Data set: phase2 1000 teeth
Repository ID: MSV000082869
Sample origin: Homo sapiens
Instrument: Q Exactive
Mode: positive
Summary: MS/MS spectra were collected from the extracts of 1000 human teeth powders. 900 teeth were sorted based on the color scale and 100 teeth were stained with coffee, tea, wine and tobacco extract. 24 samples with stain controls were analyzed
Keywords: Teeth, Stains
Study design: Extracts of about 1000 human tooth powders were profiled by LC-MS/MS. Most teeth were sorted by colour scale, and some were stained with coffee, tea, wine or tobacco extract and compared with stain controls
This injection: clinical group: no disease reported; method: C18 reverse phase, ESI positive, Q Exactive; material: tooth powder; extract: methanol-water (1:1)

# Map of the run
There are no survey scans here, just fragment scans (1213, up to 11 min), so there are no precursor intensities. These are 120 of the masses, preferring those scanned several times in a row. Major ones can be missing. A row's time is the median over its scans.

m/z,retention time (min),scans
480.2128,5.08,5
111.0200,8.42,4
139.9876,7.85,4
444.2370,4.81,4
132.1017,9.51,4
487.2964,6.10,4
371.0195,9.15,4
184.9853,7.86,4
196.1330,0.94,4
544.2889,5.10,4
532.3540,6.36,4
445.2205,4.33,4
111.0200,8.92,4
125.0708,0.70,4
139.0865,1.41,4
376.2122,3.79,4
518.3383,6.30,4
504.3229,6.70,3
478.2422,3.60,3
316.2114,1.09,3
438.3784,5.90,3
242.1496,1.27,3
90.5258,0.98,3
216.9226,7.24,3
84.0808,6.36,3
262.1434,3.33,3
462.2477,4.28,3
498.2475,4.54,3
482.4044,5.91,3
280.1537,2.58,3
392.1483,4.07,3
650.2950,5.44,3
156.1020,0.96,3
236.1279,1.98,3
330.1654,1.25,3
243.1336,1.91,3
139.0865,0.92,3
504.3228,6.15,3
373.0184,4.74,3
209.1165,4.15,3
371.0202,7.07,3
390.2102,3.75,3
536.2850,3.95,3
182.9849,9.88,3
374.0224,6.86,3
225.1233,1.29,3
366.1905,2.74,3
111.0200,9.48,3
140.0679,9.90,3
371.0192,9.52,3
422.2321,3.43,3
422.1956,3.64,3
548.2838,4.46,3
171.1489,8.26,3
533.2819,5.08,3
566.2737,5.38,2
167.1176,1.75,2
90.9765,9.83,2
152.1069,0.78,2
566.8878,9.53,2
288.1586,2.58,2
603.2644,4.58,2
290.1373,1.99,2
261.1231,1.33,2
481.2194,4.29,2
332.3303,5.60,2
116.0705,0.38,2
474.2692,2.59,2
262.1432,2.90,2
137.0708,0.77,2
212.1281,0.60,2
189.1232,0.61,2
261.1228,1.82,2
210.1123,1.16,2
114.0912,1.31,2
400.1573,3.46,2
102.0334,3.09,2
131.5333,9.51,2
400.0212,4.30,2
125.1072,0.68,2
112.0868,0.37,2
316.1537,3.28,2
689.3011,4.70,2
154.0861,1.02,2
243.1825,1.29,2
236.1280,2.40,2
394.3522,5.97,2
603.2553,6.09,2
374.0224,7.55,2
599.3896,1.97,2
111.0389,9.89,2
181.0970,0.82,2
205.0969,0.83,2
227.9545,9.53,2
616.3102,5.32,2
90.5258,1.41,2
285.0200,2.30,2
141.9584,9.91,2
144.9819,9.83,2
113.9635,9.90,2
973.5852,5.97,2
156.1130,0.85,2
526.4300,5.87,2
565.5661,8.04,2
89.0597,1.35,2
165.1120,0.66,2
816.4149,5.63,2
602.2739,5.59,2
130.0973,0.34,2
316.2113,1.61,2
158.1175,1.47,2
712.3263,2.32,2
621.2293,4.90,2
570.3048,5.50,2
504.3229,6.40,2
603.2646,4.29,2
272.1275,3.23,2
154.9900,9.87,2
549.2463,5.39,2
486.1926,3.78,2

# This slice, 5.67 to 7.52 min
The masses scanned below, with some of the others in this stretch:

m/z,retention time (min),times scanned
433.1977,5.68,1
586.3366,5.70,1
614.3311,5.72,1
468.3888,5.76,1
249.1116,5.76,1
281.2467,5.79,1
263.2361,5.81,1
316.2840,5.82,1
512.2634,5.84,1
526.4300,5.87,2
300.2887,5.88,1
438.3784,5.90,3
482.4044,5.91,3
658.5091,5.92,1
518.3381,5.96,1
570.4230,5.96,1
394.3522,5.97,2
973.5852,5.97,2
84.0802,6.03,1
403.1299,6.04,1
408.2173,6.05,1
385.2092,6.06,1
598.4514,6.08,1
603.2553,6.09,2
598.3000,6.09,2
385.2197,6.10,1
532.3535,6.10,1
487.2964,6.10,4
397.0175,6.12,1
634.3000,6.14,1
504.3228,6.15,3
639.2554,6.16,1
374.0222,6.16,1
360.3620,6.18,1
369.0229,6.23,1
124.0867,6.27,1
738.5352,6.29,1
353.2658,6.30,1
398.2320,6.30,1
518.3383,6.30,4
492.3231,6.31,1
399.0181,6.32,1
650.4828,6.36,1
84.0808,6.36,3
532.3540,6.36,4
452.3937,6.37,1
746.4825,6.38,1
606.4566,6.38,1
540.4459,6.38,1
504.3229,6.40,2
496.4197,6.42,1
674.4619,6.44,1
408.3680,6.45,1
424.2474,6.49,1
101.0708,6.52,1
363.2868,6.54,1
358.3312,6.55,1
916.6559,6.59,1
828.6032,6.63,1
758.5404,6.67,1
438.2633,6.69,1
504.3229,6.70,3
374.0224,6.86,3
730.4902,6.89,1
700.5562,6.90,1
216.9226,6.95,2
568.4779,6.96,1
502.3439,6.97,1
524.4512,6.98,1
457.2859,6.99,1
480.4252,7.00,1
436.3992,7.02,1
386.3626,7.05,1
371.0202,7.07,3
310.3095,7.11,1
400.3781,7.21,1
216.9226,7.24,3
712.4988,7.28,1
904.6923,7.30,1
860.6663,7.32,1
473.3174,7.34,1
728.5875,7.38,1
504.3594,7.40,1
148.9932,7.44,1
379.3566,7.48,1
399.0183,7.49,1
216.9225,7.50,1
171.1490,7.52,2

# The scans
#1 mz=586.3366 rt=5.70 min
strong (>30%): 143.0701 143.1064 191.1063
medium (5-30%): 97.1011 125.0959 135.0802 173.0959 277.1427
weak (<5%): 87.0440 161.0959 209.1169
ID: Likely formula C33H44O8 ([M+NH4]+, ion C33H48NO8+). Estimated probability 0.98. Class: Benzene and substituted derivatives.
Peak assignments: m/z 97.1011 C7H13+ | m/z 125.0959 C8H13O+ | m/z 135.0802 C9H11O+ | m/z 143.0701 C7H11O3+ | m/z 143.1064 C8H15O2+ | m/z 173.0959 C12H13O+ | m/z 191.1063 C12H15O2+ | m/z 209.1169 C12H17O3+ | m/z 277.1427 C16H21O4+

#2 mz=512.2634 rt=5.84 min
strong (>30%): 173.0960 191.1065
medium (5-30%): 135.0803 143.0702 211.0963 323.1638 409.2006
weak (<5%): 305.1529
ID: Likely formula C29H34O7 ([M+NH4]+, ion C29H38NO7+). Estimated probability 0.99. Class: Benzene and substituted derivatives.
Peak assignments: m/z 135.0803 C9H11O+ | m/z 143.0702 C7H11O3+ | m/z 173.0960 C12H13O+ | m/z 191.1065 C12H15O2+ | m/z 211.0963 C11H15O4+ | m/z 323.1638 C21H23O3+ (loss of C8H15NO4) | m/z 409.2006 C25H29O5+ (loss of C4H9NO2)

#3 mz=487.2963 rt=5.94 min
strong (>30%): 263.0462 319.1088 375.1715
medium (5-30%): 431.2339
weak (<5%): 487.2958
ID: [M+H]+ of C29H43O4P; best candidate, uncertain: CC(C)(C)c1cc2c(c(C(C)(C)C)c1)OP(=O)(O)Oc1c(cc(C(C)(C)C)cc1C(C)(C)C)C2. Estimated probability 0.54. Class: Organic phosphoric acids and derivatives.
Peak assignments: m/z 263.0462 C13H12O4P+ | m/z 319.1088 C17H20O4P+ (loss of C12H24) | m/z 375.1715 C21H28O4P+ (loss of C8H16) | m/z 431.2339 C25H36O4P+ (loss of C4H8) | m/z 487.2958 C29H44O4P+ precursor
Structure candidates for C29H43O4P [M+H]+, most likely first: 0.54 CC(C)(C)c1cc2c(c(C(C)(C)C)c1)OP(=O)(O)Oc1c(cc(C(C)(C)C)cc1C(C)(C)C)C2 | 0.04 CC(C)(C)c1ccc2c(C(C)(C)C)c1Cc1c(C(C)(C)C)ccc(c1C(C)(C)C)OP(=O)(O)O2 | 0.04 COP1(=O)Oc2c(cc(C(C)(C)C)cc2C(C)(C)C)-c2cc(C(C)(C)C)cc(C(C)(C)C)c2O1 | 0.04 CC(C)(C)c1cc2c(c(C(C)(C)C)c1)Cc1c(cc(C(C)(C)C)cc1C(C)(C)C)OP(=O)(O)O2 | 0.34 none of these

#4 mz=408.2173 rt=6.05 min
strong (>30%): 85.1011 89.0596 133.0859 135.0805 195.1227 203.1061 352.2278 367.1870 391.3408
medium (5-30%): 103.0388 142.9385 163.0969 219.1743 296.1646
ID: Small ions: 135.0805 C9H11O+, 133.0859 C6H13O3+, 103.0388 C4H7O3+, 89.0596 C4H9O2+, 85.1011 C6H13+. Often a marker: 133.0859 (polyethylene glycol unit), 89.0596 (polyethylene glycol unit); isomers are possible. No formula scored well. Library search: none.

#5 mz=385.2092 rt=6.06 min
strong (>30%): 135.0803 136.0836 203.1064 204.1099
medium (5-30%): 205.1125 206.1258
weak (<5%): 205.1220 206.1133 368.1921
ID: Formula candidates: C22H29N2O4+, score 0.12. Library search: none.

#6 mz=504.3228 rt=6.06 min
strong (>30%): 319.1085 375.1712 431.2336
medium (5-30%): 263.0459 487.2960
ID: Appears at about the same time as scan 3, and together they fit one molecule, C29H43O4P, as [M+H]+ there and [M+NH4]+ here. [M+NH4]+ of C29H43O4P; best candidate, uncertain: CC(C)(C)c1cc2c(c(C(C)(C)C)c1)OP(=O)(O)Oc1c(cc(C(C)(C)C)cc1C(C)(C)C)C2. Estimated probability 0.63.
Peak assignments: m/z 263.0459 C13H12O4P+ | m/z 319.1085 C17H20O4P+ (loss of C12H27N) | m/z 375.1712 C21H28O4P+ (loss of C8H19N) | m/z 431.2336 C25H36O4P+ (loss of C4H11N) | m/z 487.2960 C29H44O4P+ (loss of NH3)
Structure candidates for C29H43O4P [M+NH4]+, most likely first: 0.63 CC(C)(C)c1cc2c(c(C(C)(C)C)c1)OP(=O)(O)Oc1c(cc(C(C)(C)C)cc1C(C)(C)C)C2 | 0.37 none of these

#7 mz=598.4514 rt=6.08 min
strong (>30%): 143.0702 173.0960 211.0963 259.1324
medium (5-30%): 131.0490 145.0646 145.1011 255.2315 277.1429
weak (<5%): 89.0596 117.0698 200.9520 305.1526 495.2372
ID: Tentatively CCCCCCCCCCCCCC(=O)OCCOCCOCCOCCOCCOCCOCCOCCO or a related isomer (C30H60O10, [M+NH4]+). Estimated probability 0.69. Class: Fatty Acyls. This scan alone may not settle the call.
Peak assignments: m/z 117.0698 C9H9+ | m/z 131.0490 C9H7O+ | m/z 143.0702 C7H11O3+ | m/z 145.0646 C10H9O+ | m/z 145.1011 C11H13+ | m/z 173.0960 C12H13O+ | m/z 211.0963 C11H15O4+ | m/z 255.2315 C16H31O2+ | m/z 259.1324 C16H19O3+ | m/z 277.1429 C16H21O4+

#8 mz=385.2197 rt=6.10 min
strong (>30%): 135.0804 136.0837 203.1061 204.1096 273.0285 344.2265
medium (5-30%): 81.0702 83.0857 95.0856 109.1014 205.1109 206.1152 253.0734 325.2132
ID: Small ions: 135.0804 C9H11O+, 109.1014 C8H13+, 95.0856 C7H11+, 83.0857 C6H11+, 81.0702 C6H9+. No formula scored well. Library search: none.

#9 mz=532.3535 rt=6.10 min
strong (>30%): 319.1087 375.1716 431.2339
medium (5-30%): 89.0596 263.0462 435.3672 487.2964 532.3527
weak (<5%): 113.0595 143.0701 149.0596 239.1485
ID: Best ion formula, uncertain: C24H54NO9S+. This scan alone may not settle the call.

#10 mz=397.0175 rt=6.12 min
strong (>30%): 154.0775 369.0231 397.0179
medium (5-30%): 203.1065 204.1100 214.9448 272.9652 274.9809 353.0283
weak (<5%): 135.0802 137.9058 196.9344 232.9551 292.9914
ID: Losses from the precursor: CO to 369.0231, CO2 to 353.0283. Formula candidates: C16H15BrFN2O4+, score 0.09. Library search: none.

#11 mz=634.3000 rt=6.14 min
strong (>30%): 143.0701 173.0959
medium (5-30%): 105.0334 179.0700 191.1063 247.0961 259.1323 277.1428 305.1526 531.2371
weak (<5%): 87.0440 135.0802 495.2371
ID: Likely formula C36H40O9 ([M+NH4]+, ion C36H44NO9+). Estimated probability 0.98. Class: Benzene and substituted derivatives.
Peak assignments: m/z 105.0334 C7H5O+ | m/z 143.0701 C7H11O3+ | m/z 173.0959 C12H13O+ | m/z 179.0700 C10H11O3+ | m/z 191.1063 C12H15O2+ | m/z 247.0961 C14H15O4+ | m/z 259.1323 C16H19O3+ | m/z 277.1428 C16H21O4+ | m/z 305.1526 C21H21O2+ | m/z 495.2371 C29H35O7+ (loss of C7H9NO2) | m/z 531.2371 C32H35O7+ (loss of C4H9NO2)

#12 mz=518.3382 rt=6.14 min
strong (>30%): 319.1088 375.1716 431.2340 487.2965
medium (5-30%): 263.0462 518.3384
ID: Losses from the precursor: CH5N to 487.2965. Formula candidates: C30H49NO4P+, score 0.37. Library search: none.

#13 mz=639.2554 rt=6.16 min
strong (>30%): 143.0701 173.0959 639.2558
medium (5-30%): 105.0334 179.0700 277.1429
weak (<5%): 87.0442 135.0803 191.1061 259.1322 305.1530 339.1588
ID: Appears at about the same time as scan 11, and the two masses fit one molecule, C36H40O9, as [M+NH4]+ there and [M+Na]+ here. That would make the ion C36H40NaO9+.
Peak assignments: m/z 105.0334 C7H5O+ | m/z 143.0701 C7H11O3+ | m/z 173.0959 C12H13O+ | m/z 179.0700 C10H11O3+ | m/z 259.1322 C16H19O3+ | m/z 277.1429 C16H21O4+ | m/z 639.2558 C36H40NaO9+ precursor

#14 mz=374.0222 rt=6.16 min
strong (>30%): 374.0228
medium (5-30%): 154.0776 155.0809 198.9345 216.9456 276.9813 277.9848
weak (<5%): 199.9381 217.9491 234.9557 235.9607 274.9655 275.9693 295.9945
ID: Reads as inorganic or metal-containing ion. Estimated probability 0.80.

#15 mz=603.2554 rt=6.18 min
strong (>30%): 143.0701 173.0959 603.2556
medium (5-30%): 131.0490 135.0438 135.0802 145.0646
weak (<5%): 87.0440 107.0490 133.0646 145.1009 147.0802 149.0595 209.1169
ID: [M+Na]+ of C33H40O9; best candidate, uncertain: C=C(C)C(=O)OCC(O)COc1ccc(C(C)(C)c2ccc(OCC(COC(=O)C(=C)C)OC(=O)C(=C)C)cc2)cc1. Estimated probability 0.52.
Peak assignments: m/z 87.0440 C4H7O2+ | m/z 107.0490 C7H7O+ | m/z 131.0490 C9H7O+ | m/z 135.0438 C8H7O2+ | m/z 135.0802 C9H11O+ | m/z 143.0701 C7H11O3+ | m/z 145.0646 C10H9O+ | m/z 145.1009 C11H13+ | m/z 147.0802 C10H11O+ | m/z 149.0595 C9H9O2+ | m/z 173.0959 C12H13O+ | m/z 209.1169 C12H17O3+ | m/z 603.2556 C33H40NaO9+ precursor
Structure candidates for C33H40O9 [M+Na]+, most likely first: 0.52 C=C(C)C(=O)OCC(O)COc1ccc(C(C)(C)c2ccc(OCC(COC(=O)C(=C)C)OC(=O)C(=C)C)cc2)cc1 | 0.48 none of these

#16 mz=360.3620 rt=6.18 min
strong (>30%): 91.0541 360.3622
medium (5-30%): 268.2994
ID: Cetalkonium, CCCCCCCCCCCCCCCC[N+](C)(C)Cc1ccccc1 or a close isomer (C25H46N, [M]+). Estimated probability 0.97. Class: Benzene and substituted derivatives.
Peak assignments: m/z 91.0541 C7H7+ | m/z 268.2994 C18H38N+ (loss of C7H8) | m/z 360.3622 C25H46N+ precursor

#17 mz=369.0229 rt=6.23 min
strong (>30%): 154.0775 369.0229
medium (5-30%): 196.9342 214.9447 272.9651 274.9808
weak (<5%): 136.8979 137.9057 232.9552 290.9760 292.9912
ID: Reads as inorganic or metal-containing ion. Estimated probability 0.80.

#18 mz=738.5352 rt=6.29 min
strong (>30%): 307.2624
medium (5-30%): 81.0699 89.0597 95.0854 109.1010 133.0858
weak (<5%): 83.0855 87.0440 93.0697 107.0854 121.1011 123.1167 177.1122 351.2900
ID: Tentatively CCCCCC=CCC=CCCCCCCCC(=O)OCCOCCOCCOCCOCCOCCOCCOCCOCCOCCO or a related isomer (C38H72O12, [M+NH4]+). Estimated probability 0.66.
Peak assignments: m/z 81.0699 C6H9+ | m/z 89.0597 C4H9O2+ | m/z 95.0854 C7H11+ | m/z 109.1010 C8H13+ | m/z 133.0858 C6H13O3+ | m/z 307.2624 C20H35O2+

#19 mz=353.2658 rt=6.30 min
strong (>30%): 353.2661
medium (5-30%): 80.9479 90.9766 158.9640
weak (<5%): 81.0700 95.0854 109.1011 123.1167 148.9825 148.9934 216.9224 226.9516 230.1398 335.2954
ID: Composition C19H38NaO4+; not identified further. This scan alone may not settle the call.

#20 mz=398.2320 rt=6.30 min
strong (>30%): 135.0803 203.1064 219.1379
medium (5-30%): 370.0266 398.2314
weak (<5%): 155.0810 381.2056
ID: Tentatively C=C(C)C(=O)Oc1ccc(C(C)(C)c2ccc(OC(=O)C(C)(C)C)cc2)cc1 or a related isomer (C24H28O4, [M+NH4]+). Estimated probability 0.51. Class: Benzene and substituted derivatives.
Peak assignments: m/z 135.0803 C9H11O+ | m/z 203.1064 C13H15O2+ (loss of C11H17NO2) | m/z 219.1379 C14H19O2+ (loss of C10H13NO2) | m/z 398.2314 C24H32NO4+ precursor
Structure candidates for C24H28O4 [M+NH4]+, most likely first: 0.41 C=C(C)C(=O)Oc1ccc(C(C)(C)c2ccc(OC(=O)C(C)(C)C)cc2)cc1 | 0.59 none of these

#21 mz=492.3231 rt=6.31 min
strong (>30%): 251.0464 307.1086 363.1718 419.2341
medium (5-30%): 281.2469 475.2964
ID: [M+NH4]+ of C28H43O4P; best candidate, uncertain: bis(2,4-ditert-butylphenyl) hydrogen phosphate, CC(C)(C)c1ccc(OP(=O)(O)Oc2ccc(C(C)(C)C)cc2C(C)(C)C)c(C(C)(C)C)c1. Estimated probability 0.64. Class: Organic phosphoric acids and derivatives.
Peak assignments: m/z 251.0464 C12H12O4P+ | m/z 307.1086 C16H20O4P+ (loss of C12H27N) | m/z 363.1718 C20H28O4P+ (loss of C8H19N) | m/z 419.2341 C24H36O4P+ (loss of C4H11N) | m/z 475.2964 C28H44O4P+ (loss of NH3)
Structure candidates for C28H43O4P [M+NH4]+, most likely first: 0.64 bis(2,4-ditert-butylphenyl) hydrogen phosphate, CC(C)(C)c1ccc(OP(=O)(O)Oc2ccc(C(C)(C)C)cc2C(C)(C)C)c(C(C)(C)C)c1 | 0.04 bis(2,6-ditert-butylphenyl) hydrogen phosphate, CC(C)(C)c1cccc(C(C)(C)C)c1OP(=O)(O)Oc1c(C(C)(C)C)cccc1C(C)(C)C | 0.03 bis(3,5-ditert-butylphenyl) hydrogen phosphate, CC(C)(C)c1cc(OP(=O)(O)Oc2cc(C(C)(C)C)cc(C(C)(C)C)c2)cc(C(C)(C)C)c1 | 0.29 none of these

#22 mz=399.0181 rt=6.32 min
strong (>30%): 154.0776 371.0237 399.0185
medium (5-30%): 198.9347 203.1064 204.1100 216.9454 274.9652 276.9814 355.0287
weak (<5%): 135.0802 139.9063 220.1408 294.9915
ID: Losses from the precursor: CO to 371.0237, CO2 to 355.0287. Formula candidates: C15H16BrN2O6+, score 0.09. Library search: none.

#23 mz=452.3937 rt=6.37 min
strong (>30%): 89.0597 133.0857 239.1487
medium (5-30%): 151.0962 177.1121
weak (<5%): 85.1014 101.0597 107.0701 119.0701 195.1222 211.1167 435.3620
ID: [M+NH4]+ of C24H50O6; probably CCCCCCCCCCCCCCOCCOCCOCCOCCOCCO or a near isomer. Estimated probability 0.75. Class: Organooxygen compounds.
Peak assignments: m/z 151.0962 C6H15O4+ | m/z 239.1487 C10H23O6+

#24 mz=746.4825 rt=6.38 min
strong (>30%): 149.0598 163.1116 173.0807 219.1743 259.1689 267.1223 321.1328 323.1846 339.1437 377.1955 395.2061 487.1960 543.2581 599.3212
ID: Likely formula C42H64O10 ([M+NH4]+, ion C42H68NO10+). Estimated probability 0.88. Class: Benzene and substituted derivatives.
Peak assignments: m/z 149.0598 C9H9O2+ | m/z 163.1116 C11H15O+ | m/z 173.0807 C8H13O4+ | m/z 219.1743 C15H23O+ | m/z 259.1689 C17H23O2+ | m/z 267.1223 C14H19O5+ | m/z 321.1328 C17H21O6+ | m/z 323.1846 C18H27O5+ | m/z 339.1437 C17H23O7+ | m/z 377.1955 C21H29O6+ | m/z 395.2061 C21H31O7+
Structure candidates for C42H64O10 [M+NH4]+, most likely first: 0.06 CC(C)(C)c1cc(CCC(=O)OCC(CO)(COC(=O)CCO)COC(=O)CCc2cc(C(C)(C)C)c(O)c(C(C)(C)C)c2)cc(C(C)(C)C)c1O (in silico) | 0.06 CC(C)(C)c1cc(CCC(=O)OCC(CO)(COCCC(=O)O)COC(=O)CCc2cc(C(C)(C)C)c(O)c(C(C)(C)C)c2)cc(C(C)(C)C)c1O (in silico) | 0.88 none of these

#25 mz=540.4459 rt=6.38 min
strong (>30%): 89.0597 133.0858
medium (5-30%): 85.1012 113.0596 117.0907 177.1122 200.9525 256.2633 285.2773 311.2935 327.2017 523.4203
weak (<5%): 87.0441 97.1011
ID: Tentatively CCCCCCCCCCCCCCOCCOCCOCCOCCOCCOCCOCCO or a related isomer (C28H58O8, [M+NH4]+). Estimated probability 0.51. Class: Organooxygen compounds.
Peak assignments: m/z 85.1012 C6H13+ | m/z 87.0441 C4H7O2+ | m/z 97.1011 C7H13+ | m/z 113.0596 C6H9O2+ | m/z 117.0907 C6H13O2+ | m/z 256.2633 C16H34NO+ | m/z 285.2773 C18H37O2+ | m/z 327.2017 C14H31O8+ | m/z 523.4203 C28H59O8+ (loss of NH3)

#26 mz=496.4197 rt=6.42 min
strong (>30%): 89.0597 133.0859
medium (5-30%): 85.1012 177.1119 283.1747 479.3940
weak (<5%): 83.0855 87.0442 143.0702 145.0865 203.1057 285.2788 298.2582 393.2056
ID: Tentatively 3,6,9,12,15,18-Hexaoxadotriacontan-1-ol, CCCCCCCCCCCCCCOCCOCCOCCOCCOCCOCCO or a related isomer (C26H54O7, [M+NH4]+). Estimated probability 0.56. Class: Organooxygen compounds.
Peak assignments: m/z 85.1012 C6H13+ | m/z 283.1747 C12H27O7+ | m/z 479.3940 C26H55O7+ (loss of NH3)

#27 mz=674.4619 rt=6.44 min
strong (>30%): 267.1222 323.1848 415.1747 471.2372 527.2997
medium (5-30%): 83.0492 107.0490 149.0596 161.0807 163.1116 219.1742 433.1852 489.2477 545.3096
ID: [M+NH4]+ of C39H60O8, probably CC(C)(C)c1cc(CCC(=O)OCC(CO)(CO)COC(=O)CCc2cc(C(C)(C)C)c(O)c(C(C)(C)C)c2)cc(C(C)(C)C)c1O. Estimated probability 0.77. Class: Benzene and substituted derivatives.
Peak assignments: m/z 83.0492 C5H7O+ | m/z 107.0490 C7H7O+ hydroxybenzyl | m/z 149.0596 C9H9O2+ | m/z 161.0807 C7H13O4+ | m/z 163.1116 C11H15O+ | m/z 219.1742 C15H23O+ | m/z 267.1222 C14H19O5+ | m/z 323.1848 C18H27O5+ | m/z 433.1852 C23H29O8+ | m/z 489.2477 C27H37O8+ (loss of C12H27N) | m/z 545.3096 C31H45O8+ (loss of C8H19N)
Structure candidates for C39H60O8 [M+NH4]+, most likely first: 0.77 CC(C)(C)c1cc(CCC(=O)OCC(CO)(CO)COC(=O)CCc2cc(C(C)(C)C)c(O)c(C(C)(C)C)c2)cc(C(C)(C)C)c1O | 0.23 none of these

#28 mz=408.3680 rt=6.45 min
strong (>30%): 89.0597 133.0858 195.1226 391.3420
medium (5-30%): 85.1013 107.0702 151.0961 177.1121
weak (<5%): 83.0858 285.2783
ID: Tentatively 2-[2-[2-(2-tetradecoxyethoxy)ethoxy]ethoxy]ethanol, CCCCCCCCCCCCCCOCCOCCOCCOCCO or a related isomer (C22H46O5, [M+NH4]+). Estimated probability 0.69. Class: Organooxygen compounds.
Peak assignments: m/z 85.1013 C6H13+ | m/z 107.0702 C4H11O3+ | m/z 151.0961 C6H15O4+ | m/z 195.1226 C8H19O5+ | m/z 391.3420 C22H47O5+ (loss of NH3)

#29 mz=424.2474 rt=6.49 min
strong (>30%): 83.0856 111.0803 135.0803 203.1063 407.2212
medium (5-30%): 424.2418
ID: Likely formula C26H30O4 ([M+NH4]+, ion C26H34NO4+). Estimated probability 0.92. Class: Benzene and substituted derivatives.
Peak assignments: m/z 83.0856 C6H11+ | m/z 111.0803 C7H11O+ | m/z 135.0803 C9H11O+ | m/z 203.1063 C13H15O2+ | m/z 407.2212 C26H31O4+ (loss of NH3)

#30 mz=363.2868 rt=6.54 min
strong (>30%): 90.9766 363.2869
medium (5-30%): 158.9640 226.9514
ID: Composition C21H40NaO3+; not identified further. This ion alone may not settle the call.

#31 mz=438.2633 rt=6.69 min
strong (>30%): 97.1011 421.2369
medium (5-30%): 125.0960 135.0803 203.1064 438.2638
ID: Best ion formula, uncertain: C27H36NO4+. Estimated probability 0.87.
Peak assignments: m/z 97.1011 C7H13+ | m/z 125.0960 C8H13O+ | m/z 135.0803 C9H11O+ | m/z 203.1064 C13H15O2+ | m/z 421.2369 C27H33O4+ (loss of NH3) | m/z 438.2638 C27H36NO4+ precursor

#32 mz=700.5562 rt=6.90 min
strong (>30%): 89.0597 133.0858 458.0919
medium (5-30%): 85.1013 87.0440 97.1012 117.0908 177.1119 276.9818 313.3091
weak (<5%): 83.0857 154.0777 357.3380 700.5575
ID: Likely formula C36H74O11 ([M+NH4]+, ion C36H78NO11+). Estimated probability 0.95. Class: Organooxygen compounds.
Peak assignments: m/z 83.0857 C6H11+ | m/z 85.1013 C6H13+ | m/z 87.0440 C4H7O2+ | m/z 89.0597 C4H9O2+ | m/z 97.1012 C7H13+ | m/z 117.0908 C6H13O2+ | m/z 133.0858 C6H13O3+ | m/z 177.1119 C8H17O4+ | m/z 313.3091 C20H41O2+ | m/z 700.5575 C36H78NO11+ precursor
Structure candidates for C36H74O11 [M+NH4]+, most likely first: 0.50 CCCCCCCCCCCCCCCCOCCOCCOCCOCCOCCOCCOCCOCCOCCOCCO | 0.50 none of these

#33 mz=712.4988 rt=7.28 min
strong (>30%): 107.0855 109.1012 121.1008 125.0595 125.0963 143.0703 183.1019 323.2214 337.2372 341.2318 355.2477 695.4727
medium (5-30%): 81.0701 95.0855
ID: Likely formula C39H66O10 ([M+NH4]+, ion C39H70NO10+). Estimated probability 0.95.
Peak assignments: m/z 81.0701 C6H9+ | m/z 95.0855 C7H11+ | m/z 107.0855 C8H11+ | m/z 109.1012 C8H13+ | m/z 121.1008 C9H13+ | m/z 125.0595 C7H9O2+ | m/z 125.0963 C8H13O+ | m/z 143.0703 C7H11O3+ | m/z 183.1019 C10H15O3+ | m/z 323.2214 C19H31O4+ | m/z 337.2372 C20H33O4+ | m/z 341.2318 C19H33O5+ | m/z 355.2477 C20H35O5+ | m/z 695.4727 C39H67O10+ (loss of NH3)

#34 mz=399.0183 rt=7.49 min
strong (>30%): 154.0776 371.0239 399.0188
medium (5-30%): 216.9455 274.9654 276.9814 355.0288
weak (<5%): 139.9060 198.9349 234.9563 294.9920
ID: Precursor ion composition C15H11O13+; no structure assigned.
Peak assignments: m/z 276.9814 C8H5O11+ (loss of C7H6O2) | m/z 355.0288 C14H11O11+ (loss of CO2) | m/z 371.0239 C14H11O12+ (loss of CO) | m/z 399.0188 C15H11O13+ precursor

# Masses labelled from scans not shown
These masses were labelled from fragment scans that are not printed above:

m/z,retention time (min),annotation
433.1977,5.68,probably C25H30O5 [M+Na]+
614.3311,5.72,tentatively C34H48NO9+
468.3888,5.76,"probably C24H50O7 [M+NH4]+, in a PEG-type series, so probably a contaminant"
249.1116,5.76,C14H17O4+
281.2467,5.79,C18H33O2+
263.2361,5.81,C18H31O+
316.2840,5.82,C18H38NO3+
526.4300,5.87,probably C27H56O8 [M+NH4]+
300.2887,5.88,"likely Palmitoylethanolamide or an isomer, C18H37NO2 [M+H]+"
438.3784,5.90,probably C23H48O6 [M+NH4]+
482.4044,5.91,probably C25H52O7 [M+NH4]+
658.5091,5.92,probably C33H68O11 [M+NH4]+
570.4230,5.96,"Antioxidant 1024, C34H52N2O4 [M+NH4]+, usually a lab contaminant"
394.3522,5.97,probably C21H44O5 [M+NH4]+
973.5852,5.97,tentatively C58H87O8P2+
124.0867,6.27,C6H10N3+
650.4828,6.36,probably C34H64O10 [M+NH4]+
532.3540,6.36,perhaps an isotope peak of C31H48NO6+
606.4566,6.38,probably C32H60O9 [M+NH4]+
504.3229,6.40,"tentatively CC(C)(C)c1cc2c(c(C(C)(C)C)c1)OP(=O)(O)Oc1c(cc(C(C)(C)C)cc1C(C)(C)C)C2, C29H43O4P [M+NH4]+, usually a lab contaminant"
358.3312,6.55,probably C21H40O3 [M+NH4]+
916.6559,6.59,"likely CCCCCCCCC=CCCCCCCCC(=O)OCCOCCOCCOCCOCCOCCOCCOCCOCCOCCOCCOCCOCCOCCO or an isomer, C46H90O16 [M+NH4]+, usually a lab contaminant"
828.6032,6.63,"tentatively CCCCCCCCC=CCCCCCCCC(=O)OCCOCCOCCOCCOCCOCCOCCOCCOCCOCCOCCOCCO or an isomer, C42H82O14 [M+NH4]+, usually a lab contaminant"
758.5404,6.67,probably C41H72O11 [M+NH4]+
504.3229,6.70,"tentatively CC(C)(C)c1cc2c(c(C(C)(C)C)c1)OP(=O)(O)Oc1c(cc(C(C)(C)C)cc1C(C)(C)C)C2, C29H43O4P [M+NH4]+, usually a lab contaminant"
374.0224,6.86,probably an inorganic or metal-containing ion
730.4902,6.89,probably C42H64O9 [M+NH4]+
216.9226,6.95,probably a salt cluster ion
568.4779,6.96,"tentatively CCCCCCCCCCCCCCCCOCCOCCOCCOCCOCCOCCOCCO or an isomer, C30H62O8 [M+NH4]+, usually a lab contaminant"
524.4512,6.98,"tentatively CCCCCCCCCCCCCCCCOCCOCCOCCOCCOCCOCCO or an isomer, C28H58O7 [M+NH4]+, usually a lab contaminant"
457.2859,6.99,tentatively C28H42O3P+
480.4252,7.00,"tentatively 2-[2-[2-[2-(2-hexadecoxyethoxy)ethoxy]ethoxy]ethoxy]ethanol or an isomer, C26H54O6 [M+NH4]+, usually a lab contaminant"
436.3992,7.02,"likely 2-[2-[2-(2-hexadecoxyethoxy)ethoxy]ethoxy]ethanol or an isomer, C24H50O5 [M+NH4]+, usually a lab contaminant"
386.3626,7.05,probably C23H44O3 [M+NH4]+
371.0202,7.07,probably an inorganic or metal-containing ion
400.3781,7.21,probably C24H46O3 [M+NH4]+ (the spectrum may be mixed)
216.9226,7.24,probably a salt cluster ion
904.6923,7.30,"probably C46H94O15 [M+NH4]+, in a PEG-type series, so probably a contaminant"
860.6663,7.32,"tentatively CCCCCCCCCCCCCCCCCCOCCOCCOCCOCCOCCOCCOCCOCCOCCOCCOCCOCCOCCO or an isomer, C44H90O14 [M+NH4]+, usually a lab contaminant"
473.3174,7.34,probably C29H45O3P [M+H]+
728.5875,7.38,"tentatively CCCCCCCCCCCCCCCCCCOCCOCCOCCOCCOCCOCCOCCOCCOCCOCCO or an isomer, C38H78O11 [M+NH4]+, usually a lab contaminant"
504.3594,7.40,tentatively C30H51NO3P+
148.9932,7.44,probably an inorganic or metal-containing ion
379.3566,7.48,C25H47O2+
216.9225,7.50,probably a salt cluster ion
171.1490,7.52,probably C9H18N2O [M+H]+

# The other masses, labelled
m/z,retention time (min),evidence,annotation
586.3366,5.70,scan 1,probably C33H44O8 [M+NH4]+
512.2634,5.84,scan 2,probably C29H34O7 [M+NH4]+
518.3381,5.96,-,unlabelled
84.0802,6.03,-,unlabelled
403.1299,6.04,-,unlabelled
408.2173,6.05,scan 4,unlabelled
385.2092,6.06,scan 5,unlabelled
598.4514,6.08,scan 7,"tentatively CCCCCCCCCCCCCC(=O)OCCOCCOCCOCCOCCOCCOCCOCCO or an isomer, C30H60O10 [M+NH4]+, usually a lab contaminant"
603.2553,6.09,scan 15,"tentatively C=C(C)C(=O)OCC(O)COc1ccc(C(C)(C)c2ccc(OCC(COC(=O)C(=C)C)OC(=O)C(=C)C)cc2)cc1, C33H40O9 [M+Na]+"
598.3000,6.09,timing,probably [M+NH4]+ of the molecule that gives 603.2553 (C33H40O9)
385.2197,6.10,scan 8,unlabelled
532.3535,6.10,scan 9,tentatively C24H54NO9S+
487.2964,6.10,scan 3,"tentatively CC(C)(C)c1cc2c(c(C(C)(C)C)c1)OP(=O)(O)Oc1c(cc(C(C)(C)C)cc1C(C)(C)C)C2, C29H43O4P [M+H]+, usually a lab contaminant"
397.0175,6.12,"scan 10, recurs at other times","unlabelled (perhaps background, or a peak's tail)"
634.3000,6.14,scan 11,probably C36H40O9 [M+NH4]+
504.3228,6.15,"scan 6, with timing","probably [M+NH4]+ of the molecule that gives 487.2964 (C29H43O4P), usually a lab contaminant"
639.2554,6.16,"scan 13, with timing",probably [M+Na]+ of the molecule that gives 634.3000 (C36H40O9)
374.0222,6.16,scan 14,probably an inorganic or metal-containing ion
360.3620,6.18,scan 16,"Cetalkonium or an isomer, C25H46N [M]+, usually a lab contaminant"
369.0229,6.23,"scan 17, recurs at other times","probably an inorganic or metal-containing ion (perhaps background, or a peak's tail)"
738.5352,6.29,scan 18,"tentatively CCCCCC=CCC=CCCCCCCCC(=O)OCCOCCOCCOCCOCCOCCOCCOCCOCCOCCO or an isomer, C38H72O12 [M+NH4]+, usually a lab contaminant"
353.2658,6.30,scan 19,probably C19H38NaO4+
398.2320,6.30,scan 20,"tentatively C=C(C)C(=O)Oc1ccc(C(C)(C)c2ccc(OC(=O)C(C)(C)C)cc2)cc1 or an isomer, C24H28O4 [M+NH4]+"
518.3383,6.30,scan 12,unlabelled
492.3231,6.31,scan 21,"tentatively bis(2,4-ditert-butylphenyl) hydrogen phosphate, C28H43O4P [M+NH4]+, usually a lab contaminant"
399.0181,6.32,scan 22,unlabelled
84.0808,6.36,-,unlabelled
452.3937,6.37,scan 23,"likely CCCCCCCCCCCCCCOCCOCCOCCOCCOCCO or an isomer, C24H50O6 [M+NH4]+, usually a lab contaminant"
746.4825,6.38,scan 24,probably C42H64O10 [M+NH4]+
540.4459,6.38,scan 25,"tentatively CCCCCCCCCCCCCCOCCOCCOCCOCCOCCOCCOCCO or an isomer, C28H58O8 [M+NH4]+, usually a lab contaminant"
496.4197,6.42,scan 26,"tentatively 3,6,9,12,15,18-Hexaoxadotriacontan-1-ol or an isomer, C26H54O7 [M+NH4]+, usually a lab contaminant"
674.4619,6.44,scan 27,"likely CC(C)(C)c1cc(CCC(=O)OCC(CO)(CO)COC(=O)CCc2cc(C(C)(C)C)c(O)c(C(C)(C)C)c2)cc(C(C)(C)C)c1O, C39H60O8 [M+NH4]+, usually a lab contaminant"
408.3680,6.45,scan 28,"tentatively 2-[2-[2-(2-tetradecoxyethoxy)ethoxy]ethoxy]ethanol or an isomer, C22H46O5 [M+NH4]+, usually a lab contaminant"
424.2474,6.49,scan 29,probably C26H30O4 [M+NH4]+
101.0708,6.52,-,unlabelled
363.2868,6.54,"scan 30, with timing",probably [M+Na]+ of the molecule that gives 358.3312 (C21H40O3)
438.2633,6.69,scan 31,tentatively C27H36NO4+
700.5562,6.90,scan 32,"probably C36H74O11 [M+NH4]+, in a PEG-type series, so probably a contaminant"
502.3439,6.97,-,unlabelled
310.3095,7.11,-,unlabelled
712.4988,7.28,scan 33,probably C39H66O10 [M+NH4]+
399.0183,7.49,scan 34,C15H11O13+

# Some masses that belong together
- At 6.09 min, 2 masses probably come from one molecule, tentatively C=C(C)C(=O)OCC(O)COc1ccc(C(C)(C)c2ccc(OCC(COC(=O)C(=C)C)OC(=O)C(=C)C)cc2)cc1 (C33H40O9): 603.2553 [M+Na]+ and 598.3000 [M+NH4]+.
- At 6.10 min, 2 masses probably come from one molecule, tentatively CC(C)(C)c1cc2c(c(C(C)(C)C)c1)OP(=O)(O)Oc1c(cc(C(C)(C)C)cc1C(C)(C)C)C2 (C29H43O4P), usually a lab contaminant: 487.2964 [M+H]+ and 504.3228 [M+NH4]+.
- At 6.14 min, 2 masses probably come from one molecule, C36H40O9: 634.3000 [M+NH4]+ and 639.2554 [M+Na]+.
- At 6.55 min, 2 masses probably come from one molecule, C21H40O3: 358.3312 [M+NH4]+ and 363.2868 [M+Na]+.